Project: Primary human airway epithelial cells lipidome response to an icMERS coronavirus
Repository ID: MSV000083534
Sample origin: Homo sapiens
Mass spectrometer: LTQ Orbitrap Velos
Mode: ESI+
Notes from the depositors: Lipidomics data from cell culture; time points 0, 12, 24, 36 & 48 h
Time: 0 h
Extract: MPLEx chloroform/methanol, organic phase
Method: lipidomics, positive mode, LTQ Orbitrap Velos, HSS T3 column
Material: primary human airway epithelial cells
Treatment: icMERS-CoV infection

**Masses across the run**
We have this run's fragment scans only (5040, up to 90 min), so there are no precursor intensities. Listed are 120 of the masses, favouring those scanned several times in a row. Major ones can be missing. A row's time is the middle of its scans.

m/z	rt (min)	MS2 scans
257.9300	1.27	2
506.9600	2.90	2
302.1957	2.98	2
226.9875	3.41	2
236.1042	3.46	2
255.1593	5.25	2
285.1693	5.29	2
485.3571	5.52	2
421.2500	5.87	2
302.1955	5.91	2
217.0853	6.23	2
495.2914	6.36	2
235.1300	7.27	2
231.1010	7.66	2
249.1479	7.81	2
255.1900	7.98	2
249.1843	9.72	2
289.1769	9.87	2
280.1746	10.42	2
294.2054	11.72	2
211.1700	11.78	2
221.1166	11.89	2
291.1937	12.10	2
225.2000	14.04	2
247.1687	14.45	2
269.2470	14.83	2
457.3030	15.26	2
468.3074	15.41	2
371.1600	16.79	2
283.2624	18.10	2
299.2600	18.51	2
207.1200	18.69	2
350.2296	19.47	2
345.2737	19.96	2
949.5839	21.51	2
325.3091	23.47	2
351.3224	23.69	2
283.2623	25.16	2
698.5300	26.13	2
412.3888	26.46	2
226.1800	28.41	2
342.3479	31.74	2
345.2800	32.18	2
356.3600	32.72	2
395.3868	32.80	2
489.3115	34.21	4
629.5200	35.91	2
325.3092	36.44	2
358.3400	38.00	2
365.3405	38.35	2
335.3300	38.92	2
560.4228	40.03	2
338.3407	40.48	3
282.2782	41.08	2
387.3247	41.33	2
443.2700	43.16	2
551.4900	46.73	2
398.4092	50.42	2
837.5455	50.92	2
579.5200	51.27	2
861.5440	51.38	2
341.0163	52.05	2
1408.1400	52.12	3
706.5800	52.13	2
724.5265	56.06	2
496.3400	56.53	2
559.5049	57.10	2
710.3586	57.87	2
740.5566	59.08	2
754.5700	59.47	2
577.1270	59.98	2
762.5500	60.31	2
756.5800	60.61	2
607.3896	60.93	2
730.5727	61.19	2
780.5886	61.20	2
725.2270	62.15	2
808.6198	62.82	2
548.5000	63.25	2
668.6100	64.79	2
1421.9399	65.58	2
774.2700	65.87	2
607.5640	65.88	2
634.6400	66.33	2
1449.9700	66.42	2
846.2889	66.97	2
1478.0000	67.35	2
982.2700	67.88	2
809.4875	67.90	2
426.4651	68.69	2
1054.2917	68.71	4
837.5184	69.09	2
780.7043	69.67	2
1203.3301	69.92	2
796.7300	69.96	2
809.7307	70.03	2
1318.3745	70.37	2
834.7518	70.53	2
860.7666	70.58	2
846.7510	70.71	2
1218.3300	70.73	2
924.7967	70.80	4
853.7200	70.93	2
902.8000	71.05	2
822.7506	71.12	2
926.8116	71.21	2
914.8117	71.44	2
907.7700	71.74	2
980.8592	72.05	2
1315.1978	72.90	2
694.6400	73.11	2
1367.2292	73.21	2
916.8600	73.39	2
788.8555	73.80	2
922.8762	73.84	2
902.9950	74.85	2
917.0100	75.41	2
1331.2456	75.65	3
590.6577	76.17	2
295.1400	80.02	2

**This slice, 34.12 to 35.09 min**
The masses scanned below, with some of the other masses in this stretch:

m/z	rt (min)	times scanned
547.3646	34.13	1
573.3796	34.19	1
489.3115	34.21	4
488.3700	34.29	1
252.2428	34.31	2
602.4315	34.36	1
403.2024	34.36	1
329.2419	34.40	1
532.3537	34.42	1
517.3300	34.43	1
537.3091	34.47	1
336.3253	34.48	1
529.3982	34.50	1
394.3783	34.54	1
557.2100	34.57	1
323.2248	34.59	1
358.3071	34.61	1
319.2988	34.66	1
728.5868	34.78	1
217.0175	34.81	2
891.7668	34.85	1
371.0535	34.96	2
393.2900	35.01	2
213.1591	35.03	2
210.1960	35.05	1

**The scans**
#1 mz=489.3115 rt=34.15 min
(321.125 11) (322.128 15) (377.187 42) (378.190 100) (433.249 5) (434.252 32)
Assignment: Ion formula C29H46O4P+; adduct and structure open. A better scan would help confirm this. Much of the strong signal is not assigned to this ion.

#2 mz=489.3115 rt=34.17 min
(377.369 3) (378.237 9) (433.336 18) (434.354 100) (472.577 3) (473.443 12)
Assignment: Ion formula C29H46O4P+; adduct and structure open. A better scan would help confirm this. Much of the strong signal is not assigned to this ion.

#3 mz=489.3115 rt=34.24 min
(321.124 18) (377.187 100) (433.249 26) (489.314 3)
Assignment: C29H46O4P+; most likely C29H45O4P as [M+H]+. No structure assigned. Confidence 0.92.
Annotated peaks:
- 489.314 = precursor
- 433.249 = C25H38O4P+
- 377.187 = C21H30O4P+
- 321.124 = C17H22O4P+
Ranked candidates for C29H45O4P [M+H]+:
- bis(2,4-ditert-butylphenyl) methyl phosphate, COP(=O)(Oc1ccc(C(C)(C)C)cc1C(C)(C)C)Oc1ccc(C(C)(C)C)cc1C(C)(C)C, p=0.20
- something else, p=0.80

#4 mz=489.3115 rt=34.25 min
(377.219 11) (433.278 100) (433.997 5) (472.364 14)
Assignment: Ion formula C29H46O4P+; adduct and structure open. A better scan would help confirm this. Much of the strong signal is not assigned to this ion.

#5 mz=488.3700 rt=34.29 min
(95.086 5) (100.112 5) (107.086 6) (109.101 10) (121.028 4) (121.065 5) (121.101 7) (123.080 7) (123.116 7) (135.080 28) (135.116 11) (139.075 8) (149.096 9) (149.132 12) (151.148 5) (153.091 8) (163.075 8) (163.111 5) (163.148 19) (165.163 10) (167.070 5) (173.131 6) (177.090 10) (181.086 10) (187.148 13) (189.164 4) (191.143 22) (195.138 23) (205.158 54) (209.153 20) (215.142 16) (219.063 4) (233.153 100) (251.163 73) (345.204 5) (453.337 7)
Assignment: C30H50NO4+; most likely C30H46O4 as [M+NH4]+. No structure assigned. Confidence 0.98.
Annotated peaks:
- 453.337 = C30H45O3+
- 345.204 = C21H29O4+
- 251.163 = C15H23O3+
- 233.153 = C15H21O2+
- 215.142 = C15H19O+
- 209.153 = C13H21O2+
- 205.158 = C14H21O+
- 195.138 = C12H19O2+
- 191.143 = C13H19O+
- 187.148 = C14H19+
- 181.086 = C10H13O3+
- 177.090 = C11H13O2+
- 173.131 = C13H17+
- 167.070 = C9H11O3+
- 165.163 = C12H21+
- 163.148 = C12H19+
- 163.111 = C11H15O+
- 163.075 = C10H11O2+
- 153.091 = C9H13O2+
- 151.148 = C11H19+
- 149.132 = C11H17+
- 149.096 = C10H13O+
- 139.075 = C8H11O2+
- 135.116 = C10H15+
- 135.080 = C9H11O+
- 123.116 = C9H15+
- 123.080 = C8H11O+
- 121.101 = C9H13+
- 121.065 = C8H9O+
- 121.028 = C7H5O2+
- 109.101 = C8H13+
- 107.086 = C8H11+
- 95.086 = C7H11+

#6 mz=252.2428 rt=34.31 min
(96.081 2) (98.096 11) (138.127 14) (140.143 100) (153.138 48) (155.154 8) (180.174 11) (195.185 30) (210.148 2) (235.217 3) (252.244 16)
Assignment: C15H30N3+; most likely C15H29N3 as [M+H]+. No structure assigned. Confidence 0.98.
Annotated peaks:
- 252.244 = precursor
- 195.185 = C12H23N2+
- 180.174 = C12H22N+
- 155.154 = C9H19N2+
- 153.138 = C9H17N2+
- 140.143 = C9H18N+
- 138.127 = C9H16N+
- 98.096 = C6H12N+

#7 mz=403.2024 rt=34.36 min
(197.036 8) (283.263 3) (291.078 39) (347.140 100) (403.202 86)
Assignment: Ion formula probably C23H32O4P+. Confidence 0.60.
Annotated peaks:
- 403.202 = precursor
- 347.140 = C19H24O4P+
- 291.078 = C15H16O4P+
- 197.036 = C9H10O3P+
Ranked candidates for C23H31O4P [M+H]+:
- Cc1cc2c(c(C(C)(C)C)c1)OP(=O)(O)Oc1c(cc(C)cc1C(C)(C)C)C2, p=0.16
- something else, p=0.84

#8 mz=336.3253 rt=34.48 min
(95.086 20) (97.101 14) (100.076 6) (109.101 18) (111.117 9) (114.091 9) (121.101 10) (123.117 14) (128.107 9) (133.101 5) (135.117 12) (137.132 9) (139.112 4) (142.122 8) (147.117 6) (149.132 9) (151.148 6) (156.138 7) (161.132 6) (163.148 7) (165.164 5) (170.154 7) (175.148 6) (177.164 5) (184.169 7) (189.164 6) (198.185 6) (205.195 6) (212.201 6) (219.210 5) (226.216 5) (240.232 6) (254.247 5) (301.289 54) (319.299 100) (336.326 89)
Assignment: Ion formula C22H42NO+; adduct and structure open. Confidence 0.99.
Annotated peaks:
- 336.326 = precursor
- 319.299 = C22H39O+
- 301.289 = C22H37+
- 254.247 = C16H32NO+
- 240.232 = C15H30NO+
- 226.216 = C14H28NO+
- 219.210 = C16H27+
- 212.201 = C13H26NO+
- 205.195 = C15H25+
- 198.185 = C12H24NO+
- 184.169 = C11H22NO+
- 177.164 = C13H21+
- 175.148 = C13H19+
- 170.154 = C10H20NO+
- 165.164 = C12H21+
- 163.148 = C12H19+
- 161.132 = C12H17+
- 156.138 = C9H18NO+
- 151.148 = C11H19+
- 149.132 = C11H17+
- 147.117 = C11H15+
- 142.122 = C8H16NO+
- 139.112 = C9H15O+
- 137.132 = C10H17+
- 135.117 = C10H15+
- 133.101 = C10H13+
- 128.107 = C7H14NO+
- 123.117 = C9H15+
- 121.101 = C9H13+
- 114.091 = C6H12NO+
- 111.117 = C8H15+
- 109.101 = C8H13+
- 100.076 = C5H10NO+
- 97.101 = C7H13+
- 95.086 = C7H11+

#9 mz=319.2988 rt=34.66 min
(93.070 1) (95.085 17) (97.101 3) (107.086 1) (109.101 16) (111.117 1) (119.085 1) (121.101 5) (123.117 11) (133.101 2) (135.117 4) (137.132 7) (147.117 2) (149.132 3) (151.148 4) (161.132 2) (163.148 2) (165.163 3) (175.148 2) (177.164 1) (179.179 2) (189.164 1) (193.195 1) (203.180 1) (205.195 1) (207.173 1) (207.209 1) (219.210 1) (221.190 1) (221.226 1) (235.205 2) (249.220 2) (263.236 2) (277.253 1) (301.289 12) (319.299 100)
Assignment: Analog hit: FA 18:2 | [M+H-H2O]+ | delta +56.0626 | +C4H8. (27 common, 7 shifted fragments) Ion formula C22H39O+. Reads as C4H8 more (longer chain). The scaffold is a hypothesis.
Annotated peaks:
- 319.299 = precursor
- 301.289 = C22H37+
- 263.236 = C18H31O+
- 235.205 = C16H27O+
- 221.226 = C16H29+
- 219.210 = C16H27+
- 207.173 = C14H23O+
- 205.195 = C15H25+
- 203.180 = C15H23+
- 193.195 = C14H25+
- 189.164 = C14H21+
- 179.179 = C13H23+
- 177.164 = C13H21+
- 175.148 = C13H19+
- 165.163 = C12H21+
- 163.148 = C12H19+
- 161.132 = C12H17+
- 151.148 = C11H19+
- 149.132 = C11H17+
- 147.117 = C11H15+
- 137.132 = C10H17+
- 135.117 = C10H15+
- 133.101 = C10H13+
- 123.117 = C9H15+
- 121.101 = C9H13+
- 119.085 = C9H11+
- 111.117 = C8H15+
- 109.101 = C8H13+
- 107.086 = C8H11+
- 97.101 = C7H13+
- 95.085 = C7H11+
- 93.070 = C7H9+

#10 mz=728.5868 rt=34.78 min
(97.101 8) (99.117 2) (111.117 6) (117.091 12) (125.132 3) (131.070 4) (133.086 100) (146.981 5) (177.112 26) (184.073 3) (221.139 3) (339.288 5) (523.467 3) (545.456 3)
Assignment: [M+NH4]+ of C38H78O11; a weak lead is CCCCCCCCCCCCCCCCCCOCCOCCOCCOCCOCCOCCOCCOCCOCCOCCO or something close to it. Confidence 0.52. Likely class: Organooxygen compounds.
Annotated peaks:
- 339.288 = C21H39O3+
- 117.091 = C6H13O2+
- 111.117 = C8H15+
- 97.101 = C7H13+
Ranked candidates for C38H78O11 [M+NH4]+:
- CCCCCCCCCCCCCCCCCCOCCOCCOCCOCCOCCOCCOCCOCCOCCOCCO, p=0.37
- something else, p=0.63

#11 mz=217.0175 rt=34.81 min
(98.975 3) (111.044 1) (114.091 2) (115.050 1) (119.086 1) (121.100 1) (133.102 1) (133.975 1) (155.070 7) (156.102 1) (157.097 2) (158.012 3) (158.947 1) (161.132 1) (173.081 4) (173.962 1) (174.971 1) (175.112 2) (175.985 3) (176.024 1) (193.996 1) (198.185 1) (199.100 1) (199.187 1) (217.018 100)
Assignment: By mass alone: 111.044 C6H7O2+.

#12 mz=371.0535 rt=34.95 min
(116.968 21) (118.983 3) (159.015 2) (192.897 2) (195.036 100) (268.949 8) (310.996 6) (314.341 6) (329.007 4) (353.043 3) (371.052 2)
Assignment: Likely metal adduct ion. Confidence 0.78.

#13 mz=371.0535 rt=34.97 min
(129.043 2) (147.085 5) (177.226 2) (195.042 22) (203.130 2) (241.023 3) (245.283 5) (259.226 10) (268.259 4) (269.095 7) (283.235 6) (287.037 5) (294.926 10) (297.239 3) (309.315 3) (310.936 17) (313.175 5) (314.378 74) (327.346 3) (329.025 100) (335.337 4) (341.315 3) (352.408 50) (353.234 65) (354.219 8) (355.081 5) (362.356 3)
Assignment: Likely metal adduct ion. A better scan would help confirm this. Confidence 0.76.

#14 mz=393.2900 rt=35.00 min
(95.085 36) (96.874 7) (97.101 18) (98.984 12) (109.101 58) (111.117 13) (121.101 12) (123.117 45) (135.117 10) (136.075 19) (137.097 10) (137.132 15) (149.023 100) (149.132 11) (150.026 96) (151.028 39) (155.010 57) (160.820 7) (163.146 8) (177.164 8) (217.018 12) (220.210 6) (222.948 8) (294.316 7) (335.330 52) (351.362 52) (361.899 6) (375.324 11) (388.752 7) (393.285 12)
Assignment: By mass alone: 149.132 C11H17+, 137.132 C10H17+, 135.117 C10H15+, 123.117 C9H15+, 121.101 C9H13+, 109.101 C8H13+, 97.101 C7H13+, 95.085 C7H11+.

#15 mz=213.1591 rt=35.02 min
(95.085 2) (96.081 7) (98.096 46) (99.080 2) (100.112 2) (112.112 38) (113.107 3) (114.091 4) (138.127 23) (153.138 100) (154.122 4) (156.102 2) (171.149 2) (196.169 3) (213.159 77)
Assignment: Ion formula C11H21N2O2+; adduct and structure open. Confidence 0.99.
Annotated peaks:
- 213.159 = precursor
- 153.138 = C9H17N2+
- 138.127 = C9H16N+
- 112.112 = C7H14N+
- 98.096 = C6H12N+
- 96.081 = C6H10N+

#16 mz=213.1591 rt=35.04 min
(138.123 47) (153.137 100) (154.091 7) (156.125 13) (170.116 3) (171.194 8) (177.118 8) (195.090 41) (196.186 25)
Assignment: Ion formula C11H21N2O2+; adduct and structure open. A better scan would help confirm this.

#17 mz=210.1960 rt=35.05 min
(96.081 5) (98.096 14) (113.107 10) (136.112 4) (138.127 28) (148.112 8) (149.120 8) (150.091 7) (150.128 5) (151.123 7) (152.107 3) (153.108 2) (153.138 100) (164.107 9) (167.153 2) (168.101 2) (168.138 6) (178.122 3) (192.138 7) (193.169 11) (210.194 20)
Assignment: C12H24N3+; most likely C12H23N3 as [M+H]+. No structure assigned. Confidence 0.85.
Annotated peaks:
- 193.169 = C12H21N2+
- 153.138 = C9H17N2+
- 151.123 = C9H15N2+
- 150.128 = C10H16N+
- 138.127 = C9H16N+
- 113.107 = C6H13N2+
- 98.096 = C6H12N+
- 96.081 = C6H10N+

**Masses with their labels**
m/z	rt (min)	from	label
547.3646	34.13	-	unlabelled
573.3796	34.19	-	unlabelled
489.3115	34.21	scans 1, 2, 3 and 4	probably C29H45O4P [M+H]+
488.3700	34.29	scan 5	probably C30H46O4 [M+NH4]+
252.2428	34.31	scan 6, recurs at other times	probably C15H29N3 [M+H]+ (perhaps background, or a peak's tail)
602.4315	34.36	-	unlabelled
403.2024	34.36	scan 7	tentatively C23H32O4P+
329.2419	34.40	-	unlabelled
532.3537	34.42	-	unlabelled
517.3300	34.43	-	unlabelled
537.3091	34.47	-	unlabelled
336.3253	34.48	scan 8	C22H42NO+
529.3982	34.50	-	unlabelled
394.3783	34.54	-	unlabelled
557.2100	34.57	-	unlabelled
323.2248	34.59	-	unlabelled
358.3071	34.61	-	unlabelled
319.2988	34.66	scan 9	C22H39O+
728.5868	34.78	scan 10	tentatively CCCCCCCCCCCCCCCCCCOCCOCCOCCOCCOCCOCCOCCOCCOCCOCCO or an isomer, C38H78O11 [M+NH4]+, usually a lab contaminant
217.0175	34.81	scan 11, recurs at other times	unlabelled (perhaps background, or a peak's tail)
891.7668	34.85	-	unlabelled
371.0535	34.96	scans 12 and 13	probably a metal adduct ion
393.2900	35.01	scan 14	unlabelled
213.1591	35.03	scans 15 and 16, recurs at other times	C11H21N2O2+ (perhaps background, or a peak's tail)
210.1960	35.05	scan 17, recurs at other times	probably C12H23N3 [M+H]+ (perhaps background, or a peak's tail)